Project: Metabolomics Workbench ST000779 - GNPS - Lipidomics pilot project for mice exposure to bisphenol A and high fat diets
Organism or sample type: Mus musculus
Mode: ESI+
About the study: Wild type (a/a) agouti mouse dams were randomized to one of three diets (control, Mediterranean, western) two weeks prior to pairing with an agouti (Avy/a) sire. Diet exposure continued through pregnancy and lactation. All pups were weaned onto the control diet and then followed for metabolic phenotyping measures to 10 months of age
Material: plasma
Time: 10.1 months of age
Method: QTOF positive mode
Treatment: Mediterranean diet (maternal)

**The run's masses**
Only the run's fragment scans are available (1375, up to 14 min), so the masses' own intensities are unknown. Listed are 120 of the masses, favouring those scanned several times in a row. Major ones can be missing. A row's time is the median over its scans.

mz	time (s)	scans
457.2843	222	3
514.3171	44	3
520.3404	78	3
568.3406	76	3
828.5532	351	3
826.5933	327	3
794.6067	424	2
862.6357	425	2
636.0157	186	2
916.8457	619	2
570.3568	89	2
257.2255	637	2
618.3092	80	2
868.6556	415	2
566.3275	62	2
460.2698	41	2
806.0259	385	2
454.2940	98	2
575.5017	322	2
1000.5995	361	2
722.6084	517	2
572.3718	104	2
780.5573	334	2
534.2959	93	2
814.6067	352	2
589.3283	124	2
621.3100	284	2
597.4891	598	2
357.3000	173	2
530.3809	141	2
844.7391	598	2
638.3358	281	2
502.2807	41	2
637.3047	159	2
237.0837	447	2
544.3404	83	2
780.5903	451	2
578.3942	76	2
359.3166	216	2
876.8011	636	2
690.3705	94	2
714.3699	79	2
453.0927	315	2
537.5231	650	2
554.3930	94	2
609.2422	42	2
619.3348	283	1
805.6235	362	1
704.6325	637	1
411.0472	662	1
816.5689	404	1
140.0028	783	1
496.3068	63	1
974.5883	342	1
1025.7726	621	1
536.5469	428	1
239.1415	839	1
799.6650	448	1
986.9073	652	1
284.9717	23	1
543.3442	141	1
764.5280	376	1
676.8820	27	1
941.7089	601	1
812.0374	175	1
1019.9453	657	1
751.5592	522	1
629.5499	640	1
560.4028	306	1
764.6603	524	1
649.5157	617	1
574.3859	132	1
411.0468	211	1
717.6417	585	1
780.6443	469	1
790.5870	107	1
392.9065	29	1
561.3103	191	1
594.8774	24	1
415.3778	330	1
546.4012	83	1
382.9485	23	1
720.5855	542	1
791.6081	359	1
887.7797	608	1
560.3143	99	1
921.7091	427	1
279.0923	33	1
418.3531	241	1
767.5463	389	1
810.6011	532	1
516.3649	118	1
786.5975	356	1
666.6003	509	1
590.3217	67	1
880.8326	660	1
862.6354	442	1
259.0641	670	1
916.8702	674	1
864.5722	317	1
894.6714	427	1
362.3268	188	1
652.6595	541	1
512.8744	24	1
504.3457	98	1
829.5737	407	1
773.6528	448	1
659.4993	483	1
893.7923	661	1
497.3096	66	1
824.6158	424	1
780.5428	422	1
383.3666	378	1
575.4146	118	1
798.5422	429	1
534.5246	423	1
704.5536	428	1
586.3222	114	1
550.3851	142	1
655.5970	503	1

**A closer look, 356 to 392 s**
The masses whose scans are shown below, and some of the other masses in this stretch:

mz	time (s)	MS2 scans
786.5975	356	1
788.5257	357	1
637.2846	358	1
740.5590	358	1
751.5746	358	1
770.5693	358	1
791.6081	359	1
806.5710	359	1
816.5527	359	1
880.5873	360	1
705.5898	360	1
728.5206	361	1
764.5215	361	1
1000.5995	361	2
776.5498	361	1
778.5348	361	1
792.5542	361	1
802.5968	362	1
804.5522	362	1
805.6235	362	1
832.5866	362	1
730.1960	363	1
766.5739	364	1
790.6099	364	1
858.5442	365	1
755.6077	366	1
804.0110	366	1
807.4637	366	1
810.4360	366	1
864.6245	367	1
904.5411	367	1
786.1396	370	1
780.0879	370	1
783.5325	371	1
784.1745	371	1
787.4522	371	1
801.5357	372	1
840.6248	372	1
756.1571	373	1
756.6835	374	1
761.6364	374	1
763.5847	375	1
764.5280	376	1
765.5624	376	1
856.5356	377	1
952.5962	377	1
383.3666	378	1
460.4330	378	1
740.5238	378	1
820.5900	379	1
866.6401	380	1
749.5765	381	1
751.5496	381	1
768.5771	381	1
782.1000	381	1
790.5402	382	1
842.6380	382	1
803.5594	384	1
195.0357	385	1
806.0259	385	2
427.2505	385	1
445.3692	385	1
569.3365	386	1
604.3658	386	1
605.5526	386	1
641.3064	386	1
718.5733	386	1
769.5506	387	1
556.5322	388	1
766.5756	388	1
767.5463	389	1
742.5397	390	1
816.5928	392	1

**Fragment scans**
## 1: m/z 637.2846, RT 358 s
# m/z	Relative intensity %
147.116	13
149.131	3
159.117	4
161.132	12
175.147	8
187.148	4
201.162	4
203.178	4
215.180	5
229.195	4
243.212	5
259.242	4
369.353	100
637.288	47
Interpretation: Candidate ion formulas, none certain: C30H46NaO13+ 0.09.

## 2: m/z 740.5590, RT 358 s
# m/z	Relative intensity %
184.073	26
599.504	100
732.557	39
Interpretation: The ion is C42H79NO7P+. Estimated probability 0.91.
Fragment ions: 184.073: C5H15NO4P+ | 599.504: C39H67O4+

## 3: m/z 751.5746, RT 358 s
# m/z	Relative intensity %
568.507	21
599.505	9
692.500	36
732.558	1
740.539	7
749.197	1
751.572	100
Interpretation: Likely the lipid SM 36:2;O2 (C41H81N2O6P, [M+Na]+). Estimated probability 0.86.
Fragment ions: 692.500: C38H72NNaO6P+ loss of C3H9N | 751.572: C41H81N2NaO6P+ precursor

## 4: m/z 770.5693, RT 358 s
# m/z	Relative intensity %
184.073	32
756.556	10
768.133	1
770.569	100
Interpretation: Best ion formula, uncertain: C43H81NO8P+.
Fragment ions: 184.073: C5H15NO4P+ | 756.556: C42H79NO8P+ loss of CH2 | 770.569: C43H81NO8P+ precursor

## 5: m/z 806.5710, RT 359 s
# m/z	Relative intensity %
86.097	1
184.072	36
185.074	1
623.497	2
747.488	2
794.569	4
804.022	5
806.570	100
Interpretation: [M+H]+ of PC 38:6, C46H80NO8P (rule-based lipid annotation).
Fragment ions: 184.072: C5H15NO4P+ | 806.570: C46H81NO8P+ precursor

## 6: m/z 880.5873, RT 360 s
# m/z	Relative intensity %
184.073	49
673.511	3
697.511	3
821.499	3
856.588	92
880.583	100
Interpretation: Level 3: PC 44:11 | C52H82NO8P | [M+H]+.
Fragment ions: 184.073: C5H15NO4P+ | 880.583: C52H83NO8P+ precursor

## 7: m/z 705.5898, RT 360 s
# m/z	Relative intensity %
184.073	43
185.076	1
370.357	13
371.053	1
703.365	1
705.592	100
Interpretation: Lipid: SM 34:0;O2 (C39H81N2O6P, [M+H]+).
Fragment ions: 184.073: C5H15NO4P+ | 705.592: C39H82N2O6P+ precursor

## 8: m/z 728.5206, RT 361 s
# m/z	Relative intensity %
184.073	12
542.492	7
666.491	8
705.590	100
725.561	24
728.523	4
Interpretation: Best ion formula, uncertain: C40H75NO8P+. Much of the strong signal is not assigned to this ion.

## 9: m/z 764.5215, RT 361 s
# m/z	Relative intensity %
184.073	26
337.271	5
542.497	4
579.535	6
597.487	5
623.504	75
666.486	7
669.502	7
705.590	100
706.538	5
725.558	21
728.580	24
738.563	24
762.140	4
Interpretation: Best ion formula, uncertain: C43H75NO8P+.

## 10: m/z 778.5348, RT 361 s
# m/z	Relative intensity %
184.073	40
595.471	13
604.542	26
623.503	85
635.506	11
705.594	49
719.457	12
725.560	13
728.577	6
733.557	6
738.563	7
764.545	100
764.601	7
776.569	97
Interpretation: Best ion formula, uncertain: C42H78NNaO8P+. This scan alone may not settle the call.

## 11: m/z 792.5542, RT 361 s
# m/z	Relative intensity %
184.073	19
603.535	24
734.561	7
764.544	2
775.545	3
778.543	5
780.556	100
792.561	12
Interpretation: C45H79NO8P+; most likely C45H78NO8P as [M+H]+. No structure assigned. Estimated probability 0.71. Likely class: Glycerophospholipids.
Fragment ions: 184.073: C5H15NO4P+ | 603.535: C39H71O4+ | 778.543: C44H77NO8P+ loss of CH2 | 792.561: C45H79NO8P+ precursor

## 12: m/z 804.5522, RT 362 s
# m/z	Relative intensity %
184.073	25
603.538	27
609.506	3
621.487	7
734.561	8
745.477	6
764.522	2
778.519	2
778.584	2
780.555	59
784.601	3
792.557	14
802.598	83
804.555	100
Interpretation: Best ion formula, uncertain: C46H79NO8P+.

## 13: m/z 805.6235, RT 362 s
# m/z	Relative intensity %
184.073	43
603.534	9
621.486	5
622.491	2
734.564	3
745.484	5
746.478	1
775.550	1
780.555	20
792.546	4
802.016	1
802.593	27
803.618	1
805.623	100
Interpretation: C47H86N2O6P+; most likely C47H85N2O6P as [M+H]+. No structure assigned.

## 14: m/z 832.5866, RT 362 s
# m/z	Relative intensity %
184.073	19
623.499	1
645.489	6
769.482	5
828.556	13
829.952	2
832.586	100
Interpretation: Level 3: PC 40:7 | C48H82NO8P | [M+H]+.
Fragment ions: 184.073: C5H15NO4P+ | 645.489: C36H70O7P+ | 832.586: C48H83NO8P+ precursor

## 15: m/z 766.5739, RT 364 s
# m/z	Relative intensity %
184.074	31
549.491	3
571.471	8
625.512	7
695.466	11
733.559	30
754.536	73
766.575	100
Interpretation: Best ion formula, uncertain: C44H81NO7P+.

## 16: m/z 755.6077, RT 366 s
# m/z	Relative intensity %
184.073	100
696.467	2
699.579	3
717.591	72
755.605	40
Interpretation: Lipid: SM 38:3;O2 (C43H83N2O6P, [M+H]+). Only the total of carbons and double bonds is known.
Fragment ions: 184.073: C5H15NO4P+ | 717.591: C40H82N2O6P+ loss of C3H2 | 755.605: C43H84N2O6P+ precursor

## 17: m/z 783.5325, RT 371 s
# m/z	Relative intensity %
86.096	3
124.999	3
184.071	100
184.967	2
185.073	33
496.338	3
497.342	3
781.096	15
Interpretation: Best ion formula, uncertain: C42H76N2O9P+.

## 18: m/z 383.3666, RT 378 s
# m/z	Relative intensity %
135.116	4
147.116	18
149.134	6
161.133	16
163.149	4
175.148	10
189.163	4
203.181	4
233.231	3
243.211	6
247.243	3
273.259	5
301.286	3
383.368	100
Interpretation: Best ion formula, uncertain: C28H47+. Estimated probability 0.79.
Fragment ions: 135.116: C10H15+ | 147.116: C11H15+ | 149.134: C11H17+ | 161.133: C12H17+ | 163.149: C12H19+ | 175.148: C13H19+ | 189.163: C14H21+ | 203.181: C15H23+ | 243.211: C18H27+ | 247.243: C18H31+ | 273.259: C20H33+ | 383.368: C28H47+ precursor

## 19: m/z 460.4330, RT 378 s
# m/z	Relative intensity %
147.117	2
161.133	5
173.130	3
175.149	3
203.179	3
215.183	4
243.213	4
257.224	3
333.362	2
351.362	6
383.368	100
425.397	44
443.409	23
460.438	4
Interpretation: Neutral losses: NH3 to 443.409, H2O + NH3 to 425.397. Fragments with one fitting formula: 161.133 C12H17+.

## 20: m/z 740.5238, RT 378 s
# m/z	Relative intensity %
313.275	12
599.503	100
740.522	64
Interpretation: [M+H]+ of PE 36:4, C41H74NO8P (rule-based lipid annotation).
Fragment ions: 313.275: C19H37O3+ | 599.503: C39H67O4+ | 740.522: C41H75NO8P+ precursor

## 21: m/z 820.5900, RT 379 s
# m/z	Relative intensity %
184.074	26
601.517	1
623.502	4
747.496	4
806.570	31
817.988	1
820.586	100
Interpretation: C47H83NO8P+; most likely C47H82NO8P as [M+H]+. No structure assigned. Estimated probability 0.89.
Fragment ions: 184.074: C5H15NO4P+ | 747.496: C43H72O8P+ loss of C4H11N | 806.570: C46H81NO8P+ loss of CH2 | 820.586: C47H83NO8P+ precursor

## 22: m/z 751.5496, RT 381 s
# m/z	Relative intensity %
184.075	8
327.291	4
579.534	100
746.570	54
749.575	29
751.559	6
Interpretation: C40H80O10P+; most likely C40H79O10P as [M+H]+. No structure assigned. Estimated probability 0.91. Likely class: Glycerophospholipids. This scan alone may not settle the call.
Fragment ions: 327.291: C20H39O3+ | 579.534: C37H71O4+

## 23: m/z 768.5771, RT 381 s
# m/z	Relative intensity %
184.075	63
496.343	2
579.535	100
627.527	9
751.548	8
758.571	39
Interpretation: Elutes with scan 22, and together they fit one molecule, C40H79O10P, as [M+H]+ there and [M+NH4]+ here. So this ion is probably C40H83NO10P+.
Fragment ions: 184.075: C5H15NO4P+ | 579.535: C37H71O4+ | 751.548: C40H80O10P+ loss of NH3

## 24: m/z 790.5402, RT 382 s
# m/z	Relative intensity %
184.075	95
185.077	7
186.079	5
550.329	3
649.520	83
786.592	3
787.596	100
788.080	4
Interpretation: The ion is C45H77NO8P+. Estimated probability 0.98.
Fragment ions: 649.520: C43H69O4+

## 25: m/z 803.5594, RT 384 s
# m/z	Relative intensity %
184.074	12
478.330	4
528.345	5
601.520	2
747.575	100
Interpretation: Best ion formula, uncertain: C47H80O8P+. Another ion of the same compound would help confirm this.

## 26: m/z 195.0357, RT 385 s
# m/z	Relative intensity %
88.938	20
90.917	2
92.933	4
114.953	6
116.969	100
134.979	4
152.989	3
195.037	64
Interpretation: Reads as inorganic or metal-containing ion. Estimated probability 0.80.

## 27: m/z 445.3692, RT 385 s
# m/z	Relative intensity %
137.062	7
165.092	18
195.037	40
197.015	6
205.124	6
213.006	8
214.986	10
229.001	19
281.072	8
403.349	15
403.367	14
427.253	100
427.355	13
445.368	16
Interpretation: Best ion formula, uncertain: C29H49O3+. This scan alone may not settle the call. Much of the strong signal is not assigned to this ion.

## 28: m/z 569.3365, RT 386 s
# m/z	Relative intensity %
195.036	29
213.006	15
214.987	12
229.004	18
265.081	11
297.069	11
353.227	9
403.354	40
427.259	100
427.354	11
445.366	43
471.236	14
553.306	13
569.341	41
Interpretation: Candidate ion formulas, none certain: C29H50N2O7P+ 0.16.

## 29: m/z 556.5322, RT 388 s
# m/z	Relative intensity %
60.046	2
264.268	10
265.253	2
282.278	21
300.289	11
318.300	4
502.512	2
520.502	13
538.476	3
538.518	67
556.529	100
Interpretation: Likely the lipid Cer 34:0;O3 (C34H69NO4, [M+H]+). Estimated probability 0.76.
Fragment ions: 264.268: C18H34N+ | 282.278: C18H36NO+ | 300.289: C18H38NO2+ | 318.300: C18H40NO3+ | 538.518: C34H68NO3+ loss of H2O | 556.529: C34H70NO4+ precursor

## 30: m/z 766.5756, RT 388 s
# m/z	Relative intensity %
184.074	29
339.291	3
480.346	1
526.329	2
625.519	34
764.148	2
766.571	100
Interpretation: Lipid: PC O-36:5 (C44H80NO7P, [M+H]+).
Fragment ions: 184.074: C5H15NO4P+ | 339.291: C21H39O3+ | 526.329: C28H49NO6P+ | 766.571: C44H81NO7P+ precursor

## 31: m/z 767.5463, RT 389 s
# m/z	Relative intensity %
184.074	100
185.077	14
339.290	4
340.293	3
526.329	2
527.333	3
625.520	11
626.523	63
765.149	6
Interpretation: Best ion formula, uncertain: C43H77NO8P+. The selected precursor is its M+1 isotope peak. Estimated probability 0.76.

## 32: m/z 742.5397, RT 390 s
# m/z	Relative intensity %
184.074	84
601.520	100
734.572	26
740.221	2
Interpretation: The ion is C41H77NO8P+. Estimated probability 0.98.
Fragment ions: 184.074: C5H15NO4P+ | 601.520: C39H69O4+

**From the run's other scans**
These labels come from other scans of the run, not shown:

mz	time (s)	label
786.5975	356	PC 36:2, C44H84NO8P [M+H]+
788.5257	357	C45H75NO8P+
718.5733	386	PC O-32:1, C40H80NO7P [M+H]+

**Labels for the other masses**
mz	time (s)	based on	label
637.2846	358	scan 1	not assigned
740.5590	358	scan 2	C42H79NO7P+
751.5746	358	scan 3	likely SM 36:2;O2, C41H81N2O6P [M+Na]+
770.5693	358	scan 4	tentatively C43H81NO8P+
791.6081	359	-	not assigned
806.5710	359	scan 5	PC 38:6, C46H80NO8P [M+H]+
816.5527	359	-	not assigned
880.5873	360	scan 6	PC 44:11, C52H82NO8P [M+H]+
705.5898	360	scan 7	SM 34:0;O2, C39H81N2O6P [M+H]+
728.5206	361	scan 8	tentatively C40H75NO8P+ (the spectrum may be mixed)
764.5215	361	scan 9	tentatively C43H75NO8P+
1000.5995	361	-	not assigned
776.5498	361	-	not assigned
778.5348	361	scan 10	tentatively C42H78NNaO8P+
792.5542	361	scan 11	probably C45H78NO8P [M+H]+
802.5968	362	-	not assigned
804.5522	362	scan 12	tentatively C46H79NO8P+
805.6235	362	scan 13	probably C47H85N2O6P [M+H]+
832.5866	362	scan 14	PC 40:7, C48H82NO8P [M+H]+
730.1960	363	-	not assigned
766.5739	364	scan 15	tentatively C44H81NO7P+
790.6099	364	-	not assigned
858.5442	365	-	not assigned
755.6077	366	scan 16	SM 38:3;O2, C43H83N2O6P [M+H]+
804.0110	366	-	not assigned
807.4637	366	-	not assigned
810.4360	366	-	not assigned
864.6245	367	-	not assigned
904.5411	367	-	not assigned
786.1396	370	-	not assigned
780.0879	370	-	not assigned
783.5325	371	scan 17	tentatively C42H76N2O9P+
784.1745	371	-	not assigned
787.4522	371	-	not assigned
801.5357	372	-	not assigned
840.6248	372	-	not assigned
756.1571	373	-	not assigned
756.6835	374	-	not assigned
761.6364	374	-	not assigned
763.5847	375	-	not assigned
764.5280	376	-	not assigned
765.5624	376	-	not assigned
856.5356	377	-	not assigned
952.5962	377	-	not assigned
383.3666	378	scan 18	tentatively C28H47+
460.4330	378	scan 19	not assigned
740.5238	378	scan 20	PE 36:4, C41H74NO8P [M+H]+
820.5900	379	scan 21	probably C47H82NO8P [M+H]+
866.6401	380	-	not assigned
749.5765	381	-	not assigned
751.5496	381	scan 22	probably C40H79O10P [M+H]+
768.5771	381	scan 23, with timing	probably [M+NH4]+ of the molecule that gives 751.5496 (C40H79O10P)
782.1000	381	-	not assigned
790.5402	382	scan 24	C45H77NO8P+
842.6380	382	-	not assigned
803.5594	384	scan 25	tentatively C47H80O8P+
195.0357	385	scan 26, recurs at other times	probably an inorganic or metal-containing ion (perhaps background, or a peak's tail)
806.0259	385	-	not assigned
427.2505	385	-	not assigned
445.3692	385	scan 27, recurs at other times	tentatively C29H49O3+ (the spectrum may be mixed) (perhaps background, or a peak's tail)
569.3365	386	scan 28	not assigned
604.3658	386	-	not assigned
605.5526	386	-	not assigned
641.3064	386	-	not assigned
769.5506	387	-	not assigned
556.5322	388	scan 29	likely Cer 34:0;O3, C34H69NO4 [M+H]+
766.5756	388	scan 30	PC O-36:5, C44H80NO7P [M+H]+
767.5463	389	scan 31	perhaps an isotope peak of C43H77NO8P+
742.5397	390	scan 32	C41H77NO8P+
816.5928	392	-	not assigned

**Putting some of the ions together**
- At 381 s, 2 masses probably come from one molecule, C40H79O10P: 751.5496 [M+H]+ and 768.5771 [M+NH4]+.